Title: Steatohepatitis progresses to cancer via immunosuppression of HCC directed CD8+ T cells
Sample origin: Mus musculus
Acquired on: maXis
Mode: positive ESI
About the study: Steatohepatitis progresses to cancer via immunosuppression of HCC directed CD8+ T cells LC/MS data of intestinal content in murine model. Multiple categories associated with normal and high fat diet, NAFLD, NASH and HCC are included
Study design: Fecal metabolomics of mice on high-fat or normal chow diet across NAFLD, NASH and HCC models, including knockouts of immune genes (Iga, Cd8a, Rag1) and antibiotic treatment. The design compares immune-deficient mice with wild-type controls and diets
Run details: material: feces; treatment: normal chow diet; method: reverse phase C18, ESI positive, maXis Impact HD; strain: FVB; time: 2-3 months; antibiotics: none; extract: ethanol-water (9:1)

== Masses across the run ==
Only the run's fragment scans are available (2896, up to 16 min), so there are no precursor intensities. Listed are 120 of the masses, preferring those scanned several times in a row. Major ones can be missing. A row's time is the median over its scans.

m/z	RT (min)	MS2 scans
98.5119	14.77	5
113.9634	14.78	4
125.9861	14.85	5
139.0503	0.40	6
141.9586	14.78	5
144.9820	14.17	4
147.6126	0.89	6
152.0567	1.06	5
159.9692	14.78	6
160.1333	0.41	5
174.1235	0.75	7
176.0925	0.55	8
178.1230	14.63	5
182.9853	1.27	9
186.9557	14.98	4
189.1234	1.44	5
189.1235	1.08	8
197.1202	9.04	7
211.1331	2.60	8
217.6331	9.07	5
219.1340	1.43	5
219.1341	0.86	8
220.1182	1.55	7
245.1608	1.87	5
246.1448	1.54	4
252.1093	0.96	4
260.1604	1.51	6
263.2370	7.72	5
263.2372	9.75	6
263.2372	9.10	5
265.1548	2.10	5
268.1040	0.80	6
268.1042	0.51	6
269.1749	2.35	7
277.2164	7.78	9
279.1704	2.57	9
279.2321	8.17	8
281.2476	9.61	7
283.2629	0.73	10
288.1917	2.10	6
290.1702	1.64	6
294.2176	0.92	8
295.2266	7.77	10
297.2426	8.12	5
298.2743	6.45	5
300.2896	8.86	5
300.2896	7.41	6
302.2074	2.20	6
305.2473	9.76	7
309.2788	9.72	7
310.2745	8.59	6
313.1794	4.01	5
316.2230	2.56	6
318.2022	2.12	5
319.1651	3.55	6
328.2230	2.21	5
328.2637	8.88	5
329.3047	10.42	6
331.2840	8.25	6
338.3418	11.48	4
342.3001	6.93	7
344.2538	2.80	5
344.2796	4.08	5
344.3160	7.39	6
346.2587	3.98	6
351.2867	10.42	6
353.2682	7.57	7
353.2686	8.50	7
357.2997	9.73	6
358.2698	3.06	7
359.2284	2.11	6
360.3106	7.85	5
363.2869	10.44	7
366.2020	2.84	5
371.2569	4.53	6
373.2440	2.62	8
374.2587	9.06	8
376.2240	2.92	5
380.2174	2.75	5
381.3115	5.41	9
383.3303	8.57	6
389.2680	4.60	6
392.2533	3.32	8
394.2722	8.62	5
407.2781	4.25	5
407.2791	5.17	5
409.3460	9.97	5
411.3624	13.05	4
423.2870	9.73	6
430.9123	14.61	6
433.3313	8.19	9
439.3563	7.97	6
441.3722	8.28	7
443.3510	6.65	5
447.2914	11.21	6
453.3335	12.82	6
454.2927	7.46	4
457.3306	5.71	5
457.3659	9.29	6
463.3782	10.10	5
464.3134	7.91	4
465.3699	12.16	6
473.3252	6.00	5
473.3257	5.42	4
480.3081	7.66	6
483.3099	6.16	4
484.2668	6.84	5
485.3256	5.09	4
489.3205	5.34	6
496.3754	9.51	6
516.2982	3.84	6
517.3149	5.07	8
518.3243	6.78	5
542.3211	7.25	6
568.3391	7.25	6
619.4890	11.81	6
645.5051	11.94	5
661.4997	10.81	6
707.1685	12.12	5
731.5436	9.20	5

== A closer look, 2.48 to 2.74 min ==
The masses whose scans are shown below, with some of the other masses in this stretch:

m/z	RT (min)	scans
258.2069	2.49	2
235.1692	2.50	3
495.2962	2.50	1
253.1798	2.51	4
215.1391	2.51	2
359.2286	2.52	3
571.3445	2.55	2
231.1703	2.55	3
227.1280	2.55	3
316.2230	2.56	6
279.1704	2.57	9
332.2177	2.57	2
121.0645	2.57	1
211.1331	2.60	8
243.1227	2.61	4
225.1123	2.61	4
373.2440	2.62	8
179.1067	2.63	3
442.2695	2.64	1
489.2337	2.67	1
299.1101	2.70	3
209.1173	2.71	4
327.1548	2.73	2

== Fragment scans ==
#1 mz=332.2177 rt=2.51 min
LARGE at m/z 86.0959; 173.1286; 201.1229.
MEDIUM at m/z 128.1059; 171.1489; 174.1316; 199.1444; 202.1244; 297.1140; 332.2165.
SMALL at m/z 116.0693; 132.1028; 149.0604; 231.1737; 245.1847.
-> Ion C15H30N3O5+, likely [M+H]+ of C15H29N3O5; structure open. Class: Carboxylic acids and derivatives.
Ranked candidates for C15H29N3O5 [M+H]+: Ser-Leu-Leu, CC(C)CC(NC(=O)C(CC(C)C)NC(=O)C(N)CO)C(=O)O 23% | Ser-Leu-Ile, CCC(C)C(NC(=O)C(CC(C)C)NC(=O)C(N)CO)C(=O)O 9% | Ser-Ile-Leu, CCC(C)C(NC(=O)C(N)CO)C(=O)NC(CC(C)C)C(=O)O 7% | Ser-Ile-Ile, CCC(C)C(NC(=O)C(NC(=O)C(N)CO)C(C)CC)C(=O)O 5% | not listed 56%
Assigned peaks: 86.0959: C5H12N+ | 132.1028: C6H14NO2+ | 149.0604: C9H9O2+ | 171.1489: C9H19N2O+ | 173.1286: C8H17N2O2+ | 199.1444: C10H19N2O2+ | 201.1229: C9H17N2O3+ | 245.1847: C12H25N2O3+ | 332.2165: precursor

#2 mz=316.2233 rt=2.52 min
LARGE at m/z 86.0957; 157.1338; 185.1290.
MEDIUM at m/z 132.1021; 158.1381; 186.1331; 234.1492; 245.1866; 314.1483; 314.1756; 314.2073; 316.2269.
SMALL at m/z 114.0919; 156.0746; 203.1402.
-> Ion C15H30N3O4+, likely [M+H]+ of C15H29N3O4; structure open.
Ranked candidates for C15H29N3O4 [M+H]+: Ala-Leu-Leu, CC(C)CC(NC(=O)C(CC(C)C)NC(=O)C(C)N)C(=O)O 6% | Ala-Ile-Ile, CCC(C)C(NC(=O)C(NC(=O)C(C)N)C(C)CC)C(=O)O 4% | Ala-Leu-Ile, CCC(C)C(NC(=O)C(CC(C)C)NC(=O)C(C)N)C(=O)O 3% | Ala-Ile-Leu, CCC(C)C(NC(=O)C(C)N)C(=O)NC(CC(C)C)C(=O)O 3% | not listed 84%
Assigned peaks: 86.0957: C5H12N+ | 114.0919: C6H12NO+ | 132.1021: C6H14NO2+ | 157.1338: C8H17N2O+ | 185.1290: C9H17N2O2+ | 203.1402: C9H19N2O3+ | 234.1492: C14H20NO2+ | 245.1866: C12H25N2O3+

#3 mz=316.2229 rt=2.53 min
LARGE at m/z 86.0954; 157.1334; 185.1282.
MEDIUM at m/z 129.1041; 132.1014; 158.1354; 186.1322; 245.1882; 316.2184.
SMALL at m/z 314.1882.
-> Ion C15H30N3O4+, likely [M+H]+ of C15H29N3O4; structure open.
Ranked candidates for C15H29N3O4 [M+H]+: Ala-Leu-Leu, CC(C)CC(NC(=O)C(CC(C)C)NC(=O)C(C)N)C(=O)O 6% | Ala-Ile-Ile, CCC(C)C(NC(=O)C(NC(=O)C(C)N)C(C)CC)C(=O)O 4% | Ala-Leu-Ile, CCC(C)C(NC(=O)C(CC(C)C)NC(=O)C(C)N)C(=O)O 3% | Ala-Ile-Leu, CCC(C)C(NC(=O)C(C)N)C(=O)NC(CC(C)C)C(=O)O 3% | not listed 84%
Assigned peaks: 86.0954: C5H12N+ | 132.1014: C6H14NO2+ | 157.1334: C8H17N2O+ | 185.1282: C9H17N2O2+

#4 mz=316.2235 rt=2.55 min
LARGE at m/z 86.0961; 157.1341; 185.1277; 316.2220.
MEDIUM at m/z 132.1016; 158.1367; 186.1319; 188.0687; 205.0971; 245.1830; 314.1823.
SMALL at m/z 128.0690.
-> Ion C15H30N3O4+, likely [M+H]+ of C15H29N3O4; structure open.
Ranked candidates for C15H29N3O4 [M+H]+: Ala-Leu-Leu, CC(C)CC(NC(=O)C(CC(C)C)NC(=O)C(C)N)C(=O)O 6% | Ala-Ile-Ile, CCC(C)C(NC(=O)C(NC(=O)C(C)N)C(C)CC)C(=O)O 4% | Ala-Leu-Ile, CCC(C)C(NC(=O)C(CC(C)C)NC(=O)C(C)N)C(=O)O 3% | Ala-Ile-Leu, CCC(C)C(NC(=O)C(C)N)C(=O)NC(CC(C)C)C(=O)O 3% | not listed 84%
Assigned peaks: 86.0961: C5H12N+ | 132.1016: C6H14NO2+ | 157.1341: C8H17N2O+ | 185.1277: C9H17N2O2+ | 316.2220: precursor

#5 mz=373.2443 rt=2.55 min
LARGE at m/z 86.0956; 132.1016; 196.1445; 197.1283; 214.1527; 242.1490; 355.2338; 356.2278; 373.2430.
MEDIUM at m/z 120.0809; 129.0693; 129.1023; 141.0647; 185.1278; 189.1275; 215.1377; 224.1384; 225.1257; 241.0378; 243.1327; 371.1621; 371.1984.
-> Ion C17H33N4O5+, likely [M+H]+ of C17H32N4O5; structure open.
Ranked candidates for C17H32N4O5 [M+H]+: Gln-Leu-Leu, CC(C)CC(NC(=O)C(CC(C)C)NC(=O)C(N)CCC(N)=O)C(=O)O 6% | Gln-Ile-Leu, CCC(C)C(NC(=O)C(N)CCC(N)=O)C(=O)NC(CC(C)C)C(=O)O 4% | Gln-Leu-Ile, CCC(C)C(NC(=O)C(CC(C)C)NC(=O)C(N)CCC(N)=O)C(=O)O 3% | not listed 87%
Assigned peaks: 86.0956: C5H12N+ | 120.0809: C8H10N+ | 129.0693: C10H9+ | 129.1023: C6H13N2O+ | 132.1016: C6H14NO2+ | 185.1278: C9H17N2O2+ | 189.1275: C13H17O+ | 196.1445: C10H18N3O+ | 197.1283: C10H17N2O2+ | 215.1377: C10H19N2O3+ | 224.1384: C11H18N3O2+ | 225.1257: C14H15N3+• | 242.1490: C11H20N3O3+ | 243.1327: C11H19N2O4+ | 355.2338: C17H31N4O4+ | 373.2430: precursor

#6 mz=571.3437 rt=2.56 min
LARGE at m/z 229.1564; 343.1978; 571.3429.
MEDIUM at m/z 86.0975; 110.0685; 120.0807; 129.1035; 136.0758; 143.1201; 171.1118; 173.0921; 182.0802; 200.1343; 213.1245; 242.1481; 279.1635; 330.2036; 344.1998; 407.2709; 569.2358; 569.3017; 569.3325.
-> Ion C26H47N6O8+, likely [M+H]+ of C26H46N6O8; structure open. Class: Polypeptides. A better scan would help confirm this.
Ranked candidates for C26H46N6O8 [M+H]+: CCC(C)C(NC(=O)C1CCCN1C(=O)C(NC(=O)C(C)NC(=O)C(NC(=O)C(C)N)C(C)C)C(C)O)C(=O)O (in silico) 12% | not listed 88%
Assigned peaks: 120.0807: C8H10N+ | 136.0758: C8H10NO+ | 171.1118: C8H15N2O2+ | 173.0921: C7H13N2O3+ | 213.1245: C10H17N2O3+ | 229.1564: C14H19N3+• | 242.1481: C9H18N6O2+• | 343.1978: C15H27N4O5+ | 571.3429: precursor

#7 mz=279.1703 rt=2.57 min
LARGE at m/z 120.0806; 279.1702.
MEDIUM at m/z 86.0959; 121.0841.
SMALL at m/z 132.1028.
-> Neutral formula C15H22N2O3 ([M+H]+); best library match H-Phe-Leu-OH, SMILES CC(C)CC(NC(=O)C(N)Cc1ccccc1)C(=O)O. Could also be Phenylalanylisoleucine (CCC(C)C(NC(=O)C(N)Cc1ccccc1)C(=O)O).
Assigned peaks: 86.0959: C5H12N+ | 120.0806: C8H10N+ | 132.1028: C6H14NO2+ | 279.1702: precursor

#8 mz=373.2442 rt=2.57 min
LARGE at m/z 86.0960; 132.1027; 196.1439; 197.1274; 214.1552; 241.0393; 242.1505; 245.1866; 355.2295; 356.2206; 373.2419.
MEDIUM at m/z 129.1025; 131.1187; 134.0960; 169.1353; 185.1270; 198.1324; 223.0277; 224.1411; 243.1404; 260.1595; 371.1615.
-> Ion C17H33N4O5+, likely [M+H]+ of C17H32N4O5; structure open.
Assigned peaks: 86.0960: C5H12N+ | 129.1025: C6H13N2O+ | 131.1187: C6H15N2O+ | 132.1027: C6H14NO2+ | 134.0960: C9H12N+ | 196.1439: C10H18N3O+ | 197.1274: C10H17N2O2+ | 214.1552: C10H20N3O2+ | 224.1411: C13H20O3+• | 242.1505: C11H20N3O3+ | 245.1866: C12H25N2O3+ | 260.1595: C11H22N3O4+ | 373.2419: precursor

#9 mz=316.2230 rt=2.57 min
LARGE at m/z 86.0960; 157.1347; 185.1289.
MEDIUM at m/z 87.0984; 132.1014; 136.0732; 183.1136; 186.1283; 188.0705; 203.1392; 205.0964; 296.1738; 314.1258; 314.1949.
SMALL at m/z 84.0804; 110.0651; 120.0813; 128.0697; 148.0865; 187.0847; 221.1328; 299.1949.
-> Ion C15H30N3O4+, likely [M+H]+ of C15H29N3O4; structure open.
Assigned peaks: 84.0804: C5H10N+ | 86.0960: C5H12N+ | 120.0813: C8H10N+ | 128.0697: C6H10NO2+ | 132.1014: C6H14NO2+ | 148.0865: C8H10N3+ | 183.1136: C9H15N2O2+ | 185.1289: C9H17N2O2+ | 186.1283: C13H16N+ | 203.1392: C9H19N2O3+ | 299.1949: C15H27N2O4+

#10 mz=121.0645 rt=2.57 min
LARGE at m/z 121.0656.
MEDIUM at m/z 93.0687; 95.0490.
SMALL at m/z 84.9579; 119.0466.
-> Tentative composition C8H9O+.

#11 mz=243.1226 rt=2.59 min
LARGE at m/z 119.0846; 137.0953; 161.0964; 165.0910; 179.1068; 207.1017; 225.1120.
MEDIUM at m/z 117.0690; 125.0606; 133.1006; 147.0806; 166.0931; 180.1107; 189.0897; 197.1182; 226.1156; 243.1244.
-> Composition C12H19O5+; not identified further.
Assigned peaks: 117.0690: C9H9+ | 119.0846: C9H11+ | 125.0606: C7H9O2+ | 133.1006: C10H13+ | 137.0953: C9H13O+ | 147.0806: C10H11O+ | 161.0964: C11H13O+ | 165.0910: C10H13O2+ | 179.1068: C11H15O2+ | 197.1182: C11H17O3+ | 207.1017: C12H15O3+ | 225.1120: C12H17O4+ | 243.1244: precursor

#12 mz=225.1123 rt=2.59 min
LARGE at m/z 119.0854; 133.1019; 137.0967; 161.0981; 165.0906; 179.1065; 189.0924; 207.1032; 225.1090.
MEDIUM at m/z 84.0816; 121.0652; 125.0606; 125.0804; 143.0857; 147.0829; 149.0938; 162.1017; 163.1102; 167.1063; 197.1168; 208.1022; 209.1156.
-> Composition C12H17O4+; not identified further.
Assigned peaks: 119.0854: C9H11+ | 121.0652: C8H9O+ | 125.0606: C7H9O2+ | 133.1019: C10H13+ | 137.0967: C9H13O+ | 143.0857: C11H11+ | 165.0906: C10H13O2+ | 167.1063: C10H15O2+ | 179.1065: C11H15O2+ | 197.1168: C11H17O3+

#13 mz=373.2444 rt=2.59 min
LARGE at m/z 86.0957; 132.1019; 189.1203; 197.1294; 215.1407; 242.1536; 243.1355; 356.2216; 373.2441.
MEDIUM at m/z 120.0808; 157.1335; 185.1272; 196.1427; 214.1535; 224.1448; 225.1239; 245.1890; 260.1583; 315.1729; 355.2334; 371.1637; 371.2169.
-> Ion C17H33N4O5+, likely [M+H]+ of C17H32N4O5; structure open.
Assigned peaks: 86.0957: C5H12N+ | 120.0808: C8H10N+ | 132.1019: C6H14NO2+ | 157.1335: C8H17N2O+ | 197.1294: C10H17N2O2+ | 225.1239: C11H17N2O3+ | 242.1536: C16H20NO+ | 243.1355: C14H17N3O+• | 245.1890: C15H23N3+• | 355.2334: C17H31N4O4+ | 373.2441: precursor

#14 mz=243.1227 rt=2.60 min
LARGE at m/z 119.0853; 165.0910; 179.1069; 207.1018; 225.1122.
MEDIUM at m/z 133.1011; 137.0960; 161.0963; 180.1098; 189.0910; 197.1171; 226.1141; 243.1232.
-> Ion C12H19O5+, likely [M+H]+ of C12H18O5; structure open.
Ranked candidates for C12H18O5 [M+H]+: O=C(O)CCC12CCCCC1(O)OC(=O)CC2 10% | O=C(O)CCC1(CCC(=O)O)CCCCC1=O 9% | O=C(O)CCCCC1C(=O)CCC1CC(=O)O (in silico) 7% | CC1CCC(CC(=O)O)C(CCC(=O)O)C1=O 5% | 3-[3-(2-carboxyethyl)-2-oxocyclohexyl]propanoic acid, O=C(O)CCC1CCCC(CCC(=O)O)C1=O 4% | not listed 65%
Assigned peaks: 119.0853: C9H11+ | 133.1011: C10H13+ | 137.0960: C9H13O+ | 161.0963: C11H13O+ | 165.0910: C10H13O2+ | 179.1069: C11H15O2+ | 189.0910: C12H13O2+ | 197.1171: C11H17O3+ | 207.1018: C12H15O3+ | 225.1122: C12H17O4+ | 243.1232: precursor

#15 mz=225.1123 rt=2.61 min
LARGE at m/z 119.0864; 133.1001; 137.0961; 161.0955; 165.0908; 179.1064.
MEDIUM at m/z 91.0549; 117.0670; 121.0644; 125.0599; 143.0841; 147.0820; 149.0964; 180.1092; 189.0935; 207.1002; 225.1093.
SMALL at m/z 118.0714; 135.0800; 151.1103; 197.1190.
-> Appears at about the same time as scan 14, and the two masses fit one molecule, C12H18O5, as [M+H]+ there and [M+H-H2O]+ here. That would make the ion C12H17O4+.
Assigned peaks: 91.0549: C7H7+ | 119.0864: C9H11+ | 121.0644: C8H9O+ | 125.0599: C7H9O2+ | 135.0800: C9H11O+ | 137.0961: C9H13O+ | 149.0964: C10H13O+ | 161.0955: C11H13O+ | 165.0908: C10H13O2+ | 179.1064: C11H15O2+

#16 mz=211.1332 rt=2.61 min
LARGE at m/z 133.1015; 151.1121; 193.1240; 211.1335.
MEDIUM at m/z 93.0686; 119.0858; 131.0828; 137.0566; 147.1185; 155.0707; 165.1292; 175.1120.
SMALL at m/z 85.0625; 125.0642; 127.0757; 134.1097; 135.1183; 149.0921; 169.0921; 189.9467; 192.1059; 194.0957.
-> Jasmonic acid, C12H18O3, [M+H]+, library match (level 2). SMILES CCC=CCC1C(=O)CCC1CC(=O)O. (Lipids and lipid-like molecules > Fatty Acyls).
Assigned peaks: 119.0858: C9H11+ | 133.1015: C10H13+ | 151.1121: C10H15O+ (piece *C1CCC(=O)C1CC=CCC) | 155.0707: C8H11O3+ (piece *CC1C(=O)CCC1CC(=O)O) | 175.1120: C12H15O+ | 211.1335: precursor

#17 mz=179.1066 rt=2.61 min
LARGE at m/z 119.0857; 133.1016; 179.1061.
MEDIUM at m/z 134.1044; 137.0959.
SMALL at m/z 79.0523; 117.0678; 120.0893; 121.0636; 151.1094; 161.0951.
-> Ion C11H15O2+, likely [M+H]+ of C11H14O2; structure open. A better scan would help confirm this.
Assigned peaks: 119.0857: C9H11+ | 133.1016: C10H13+ | 137.0959: C9H13O+ | 161.0951: C11H13O+ | 179.1061: precursor

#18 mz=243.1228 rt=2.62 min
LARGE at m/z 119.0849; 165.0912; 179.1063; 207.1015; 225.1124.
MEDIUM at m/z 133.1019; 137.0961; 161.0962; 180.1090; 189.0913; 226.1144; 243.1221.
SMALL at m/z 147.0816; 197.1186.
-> Ion C12H19O5+, likely [M+H]+ of C12H18O5; structure open.
Ranked candidates for C12H18O5 [M+H]+: O=C(O)CCC12CCCCC1(O)OC(=O)CC2 10% | O=C(O)CCC1(CCC(=O)O)CCCCC1=O 9% | O=C(O)CCCCC1C(=O)CCC1CC(=O)O (in silico) 7% | CC1CCC(CC(=O)O)C(CCC(=O)O)C1=O 5% | 3-[3-(2-carboxyethyl)-2-oxocyclohexyl]propanoic acid, O=C(O)CCC1CCCC(CCC(=O)O)C1=O 4% | not listed 65%
Assigned peaks: 119.0849: C9H11+ | 133.1019: C10H13+ | 137.0961: C9H13O+ | 161.0962: C11H13O+ | 165.0912: C10H13O2+ | 179.1063: C11H15O2+ | 189.0913: C12H13O2+ | 207.1015: C12H15O3+ | 225.1124: C12H17O4+ | 243.1221: precursor

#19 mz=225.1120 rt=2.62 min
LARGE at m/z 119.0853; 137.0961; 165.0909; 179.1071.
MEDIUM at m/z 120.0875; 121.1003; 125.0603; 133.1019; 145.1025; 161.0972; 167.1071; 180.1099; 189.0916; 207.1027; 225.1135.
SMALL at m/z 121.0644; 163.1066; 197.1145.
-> Elutes with scan 14, and the two masses fit one molecule, C12H18O5, as [M+H]+ there and [M+H-H2O]+ here. The ion is then C12H17O4+.
Assigned peaks: 119.0853: C9H11+ | 121.0644: C8H9O+ | 121.1003: C9H13+ | 125.0603: C7H9O2+ | 133.1019: C10H13+ | 137.0961: C9H13O+ | 165.0909: C10H13O2+ | 167.1071: C10H15O2+ | 179.1071: C11H15O2+ | 189.0916: C12H13O2+ | 207.1027: C12H15O3+ | 225.1135: precursor

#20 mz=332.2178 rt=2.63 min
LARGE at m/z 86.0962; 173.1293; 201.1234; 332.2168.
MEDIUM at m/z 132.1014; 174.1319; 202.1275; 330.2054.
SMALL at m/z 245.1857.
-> Ion C15H30N3O5+, likely [M+H]+ of C15H29N3O5; structure open. Class: Carboxylic acids and derivatives.
Ranked candidates for C15H29N3O5 [M+H]+: Ser-Leu-Leu, CC(C)CC(NC(=O)C(CC(C)C)NC(=O)C(N)CO)C(=O)O 23% | Ser-Leu-Ile, CCC(C)C(NC(=O)C(CC(C)C)NC(=O)C(N)CO)C(=O)O 9% | Ser-Ile-Leu, CCC(C)C(NC(=O)C(N)CO)C(=O)NC(CC(C)C)C(=O)O 7% | Ser-Ile-Ile, CCC(C)C(NC(=O)C(NC(=O)C(N)CO)C(C)CC)C(=O)O 5% | not listed 56%
Assigned peaks: 86.0962: C5H12N+ | 132.1014: C6H14NO2+ | 173.1293: C8H17N2O2+ | 201.1234: C9H17N2O3+ | 245.1857: C12H25N2O3+ | 332.2168: precursor

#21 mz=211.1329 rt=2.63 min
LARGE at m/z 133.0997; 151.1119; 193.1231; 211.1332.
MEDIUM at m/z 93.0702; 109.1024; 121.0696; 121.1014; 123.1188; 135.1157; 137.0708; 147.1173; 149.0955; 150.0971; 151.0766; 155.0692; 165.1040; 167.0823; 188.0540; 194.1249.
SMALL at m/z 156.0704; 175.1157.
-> Composition C12H19O3+; not identified further.
Assigned peaks: 93.0702: C7H9+ | 121.1014: C9H13+ | 147.1173: C11H15+ | 149.0955: C10H13O+ | 151.1119: C10H15O+ | 193.1231: C12H17O2+ | 211.1332: precursor

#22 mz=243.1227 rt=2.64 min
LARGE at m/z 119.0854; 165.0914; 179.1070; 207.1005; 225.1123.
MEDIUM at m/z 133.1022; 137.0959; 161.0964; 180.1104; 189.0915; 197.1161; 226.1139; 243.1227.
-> Ion C12H19O5+, likely [M+H]+ of C12H18O5; structure open.
Ranked candidates for C12H18O5 [M+H]+: O=C(O)CCC12CCCCC1(O)OC(=O)CC2 10% | O=C(O)CCC1(CCC(=O)O)CCCCC1=O 9% | O=C(O)CCCCC1C(=O)CCC1CC(=O)O (in silico) 7% | CC1CCC(CC(=O)O)C(CCC(=O)O)C1=O 5% | 3-[3-(2-carboxyethyl)-2-oxocyclohexyl]propanoic acid, O=C(O)CCC1CCCC(CCC(=O)O)C1=O 4% | not listed 65%
Assigned peaks: 119.0854: C9H11+ | 137.0959: C9H13O+ | 161.0964: C11H13O+ | 165.0914: C10H13O2+ | 179.1070: C11H15O2+ | 189.0915: C12H13O2+ | 197.1161: C11H17O3+ | 207.1005: C12H15O3+ | 225.1123: C12H17O4+ | 243.1227: precursor

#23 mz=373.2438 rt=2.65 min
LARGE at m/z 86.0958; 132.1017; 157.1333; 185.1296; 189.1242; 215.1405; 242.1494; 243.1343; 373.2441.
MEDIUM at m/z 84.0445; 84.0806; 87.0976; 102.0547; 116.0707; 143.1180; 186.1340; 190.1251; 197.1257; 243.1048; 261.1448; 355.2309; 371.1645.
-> Ion C17H33N4O5+, likely [M+H]+ of C17H32N4O5; structure open. Class: Polypeptides.
Assigned peaks: 84.0445: C4H6NO+ | 84.0806: C5H10N+ | 86.0958: C5H12N+ | 102.0547: C4H8NO2+ | 116.0707: C5H10NO2+ | 132.1017: C6H14NO2+ | 143.1180: C7H15N2O+ | 157.1333: C8H17N2O+ | 189.1242: C8H17N2O3+ | 242.1494: C11H20N3O3+ | 243.1343: C11H19N2O4+ | 261.1448: C11H21N2O5+ | 373.2441: precursor

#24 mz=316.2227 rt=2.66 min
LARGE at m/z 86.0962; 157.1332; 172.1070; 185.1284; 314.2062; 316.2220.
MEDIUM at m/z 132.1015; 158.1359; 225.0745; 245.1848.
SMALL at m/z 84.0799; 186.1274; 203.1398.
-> Ion C15H30N3O4+, likely [M+H]+ of C15H29N3O4; structure open.
Ranked candidates for C15H29N3O4 [M+H]+: Ala-Leu-Leu, CC(C)CC(NC(=O)C(CC(C)C)NC(=O)C(C)N)C(=O)O 6% | Ala-Ile-Ile, CCC(C)C(NC(=O)C(NC(=O)C(C)N)C(C)CC)C(=O)O 4% | Ala-Leu-Ile, CCC(C)C(NC(=O)C(CC(C)C)NC(=O)C(C)N)C(=O)O 3% | Ala-Ile-Leu, CCC(C)C(NC(=O)C(C)N)C(=O)NC(CC(C)C)C(=O)O 3% | not listed 84%
Assigned peaks: 84.0799: C5H10N+ | 86.0962: C5H12N+ | 132.1015: C6H14NO2+ | 157.1332: C8H17N2O+ | 185.1284: C9H17N2O2+ | 186.1274: C13H16N+ | 203.1398: C9H19N2O3+ | 245.1848: C12H25N2O3+ | 316.2220: precursor

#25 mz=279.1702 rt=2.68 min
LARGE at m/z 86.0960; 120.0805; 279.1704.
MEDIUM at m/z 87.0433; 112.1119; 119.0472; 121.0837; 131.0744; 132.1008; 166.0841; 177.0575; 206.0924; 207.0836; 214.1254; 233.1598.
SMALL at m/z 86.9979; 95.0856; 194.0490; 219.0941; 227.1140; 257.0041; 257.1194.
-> Ion C15H23N2O3+, likely [M+H]+ of C15H22N2O3; structure open. Class: Carboxylic acids and derivatives.
Ranked candidates for C15H22N2O3 [M+H]+: H-Leu-Phe-OH, CC(C)CC(N)C(=O)NC(Cc1ccccc1)C(=O)O 22% | H-Ile-Phe, CCC(C)C(N)C(=O)NC(Cc1ccccc1)C(=O)O 10% | Phenylalanylisoleucine, CCC(C)C(NC(=O)C(N)Cc1ccccc1)C(=O)O 3% | not listed 65%
Assigned peaks: 86.0960: C5H12N+ | 87.0433: C4H7O2+ | 95.0856: C7H11+ | 112.1119: C7H14N+ | 120.0805: C8H10N+ | 279.1704: precursor

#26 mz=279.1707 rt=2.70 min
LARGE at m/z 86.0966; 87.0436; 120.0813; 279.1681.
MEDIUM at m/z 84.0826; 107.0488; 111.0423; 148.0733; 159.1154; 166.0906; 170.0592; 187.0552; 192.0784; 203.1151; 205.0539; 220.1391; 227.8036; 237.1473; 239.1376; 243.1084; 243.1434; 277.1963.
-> Small ions: 120.0813 C8H10N+, 87.0436 C4H7O2+, 86.0966 C5H12N+. Possible markers: 120.0813 (phenylalanine immonium), 86.0966 (leucine or isoleucine immonium). Formula candidates: C15H23N2O3+, score 0.32.

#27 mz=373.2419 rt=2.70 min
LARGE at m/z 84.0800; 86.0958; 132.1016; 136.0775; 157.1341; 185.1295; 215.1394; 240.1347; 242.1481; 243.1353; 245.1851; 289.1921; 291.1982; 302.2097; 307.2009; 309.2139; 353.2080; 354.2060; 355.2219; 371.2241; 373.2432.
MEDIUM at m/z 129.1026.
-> Tentative composition C17H33N4O5+.
Assigned peaks: 84.0800: C5H10N+ | 86.0958: C5H12N+ | 129.1026: C6H13N2O+ | 132.1016: C6H14NO2+ | 157.1341: C8H17N2O+ | 185.1295: C9H17N2O2+ | 215.1394: C10H19N2O3+ | 240.1347: C11H18N3O3+ | 243.1353: C11H19N2O4+ | 245.1851: C12H25N2O3+ | 309.2139: C12H29N4O5+ | 373.2432: precursor

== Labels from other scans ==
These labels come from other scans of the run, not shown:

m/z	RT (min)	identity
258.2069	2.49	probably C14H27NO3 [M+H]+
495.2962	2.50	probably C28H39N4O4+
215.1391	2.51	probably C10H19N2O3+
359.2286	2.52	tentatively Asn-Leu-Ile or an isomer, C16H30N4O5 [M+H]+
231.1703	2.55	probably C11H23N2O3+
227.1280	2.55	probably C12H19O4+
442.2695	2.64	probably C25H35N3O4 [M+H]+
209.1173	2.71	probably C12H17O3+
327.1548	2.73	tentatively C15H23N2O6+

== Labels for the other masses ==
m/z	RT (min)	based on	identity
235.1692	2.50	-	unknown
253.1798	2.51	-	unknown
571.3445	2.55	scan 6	probably C26H46N6O8 [M+H]+
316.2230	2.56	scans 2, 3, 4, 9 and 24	probably C15H29N3O4 [M+H]+
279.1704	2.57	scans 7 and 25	putatively H-Phe-Leu-OH or an isomer, C15H22N2O3 [M+H]+
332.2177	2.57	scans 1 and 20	probably C15H29N3O5 [M+H]+
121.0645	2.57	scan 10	tentatively C8H9O+
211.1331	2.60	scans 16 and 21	putatively Jasmonic acid, C12H18O3 [M+H]+
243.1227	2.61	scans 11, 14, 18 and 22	probably C12H18O5 [M+H]+
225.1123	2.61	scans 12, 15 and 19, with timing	probably [M+H-H2O]+ of the molecule that gives 243.1227 (C12H18O5)
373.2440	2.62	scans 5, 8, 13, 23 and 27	probably C17H32N4O5 [M+H]+
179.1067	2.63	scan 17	probably C11H14O2 [M+H]+
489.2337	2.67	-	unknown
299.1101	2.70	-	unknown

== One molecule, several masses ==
- At 2.61 min, 2 masses probably come from one molecule, C12H18O5: 243.1227 [M+H]+ and 225.1123 [M+H-H2O]+.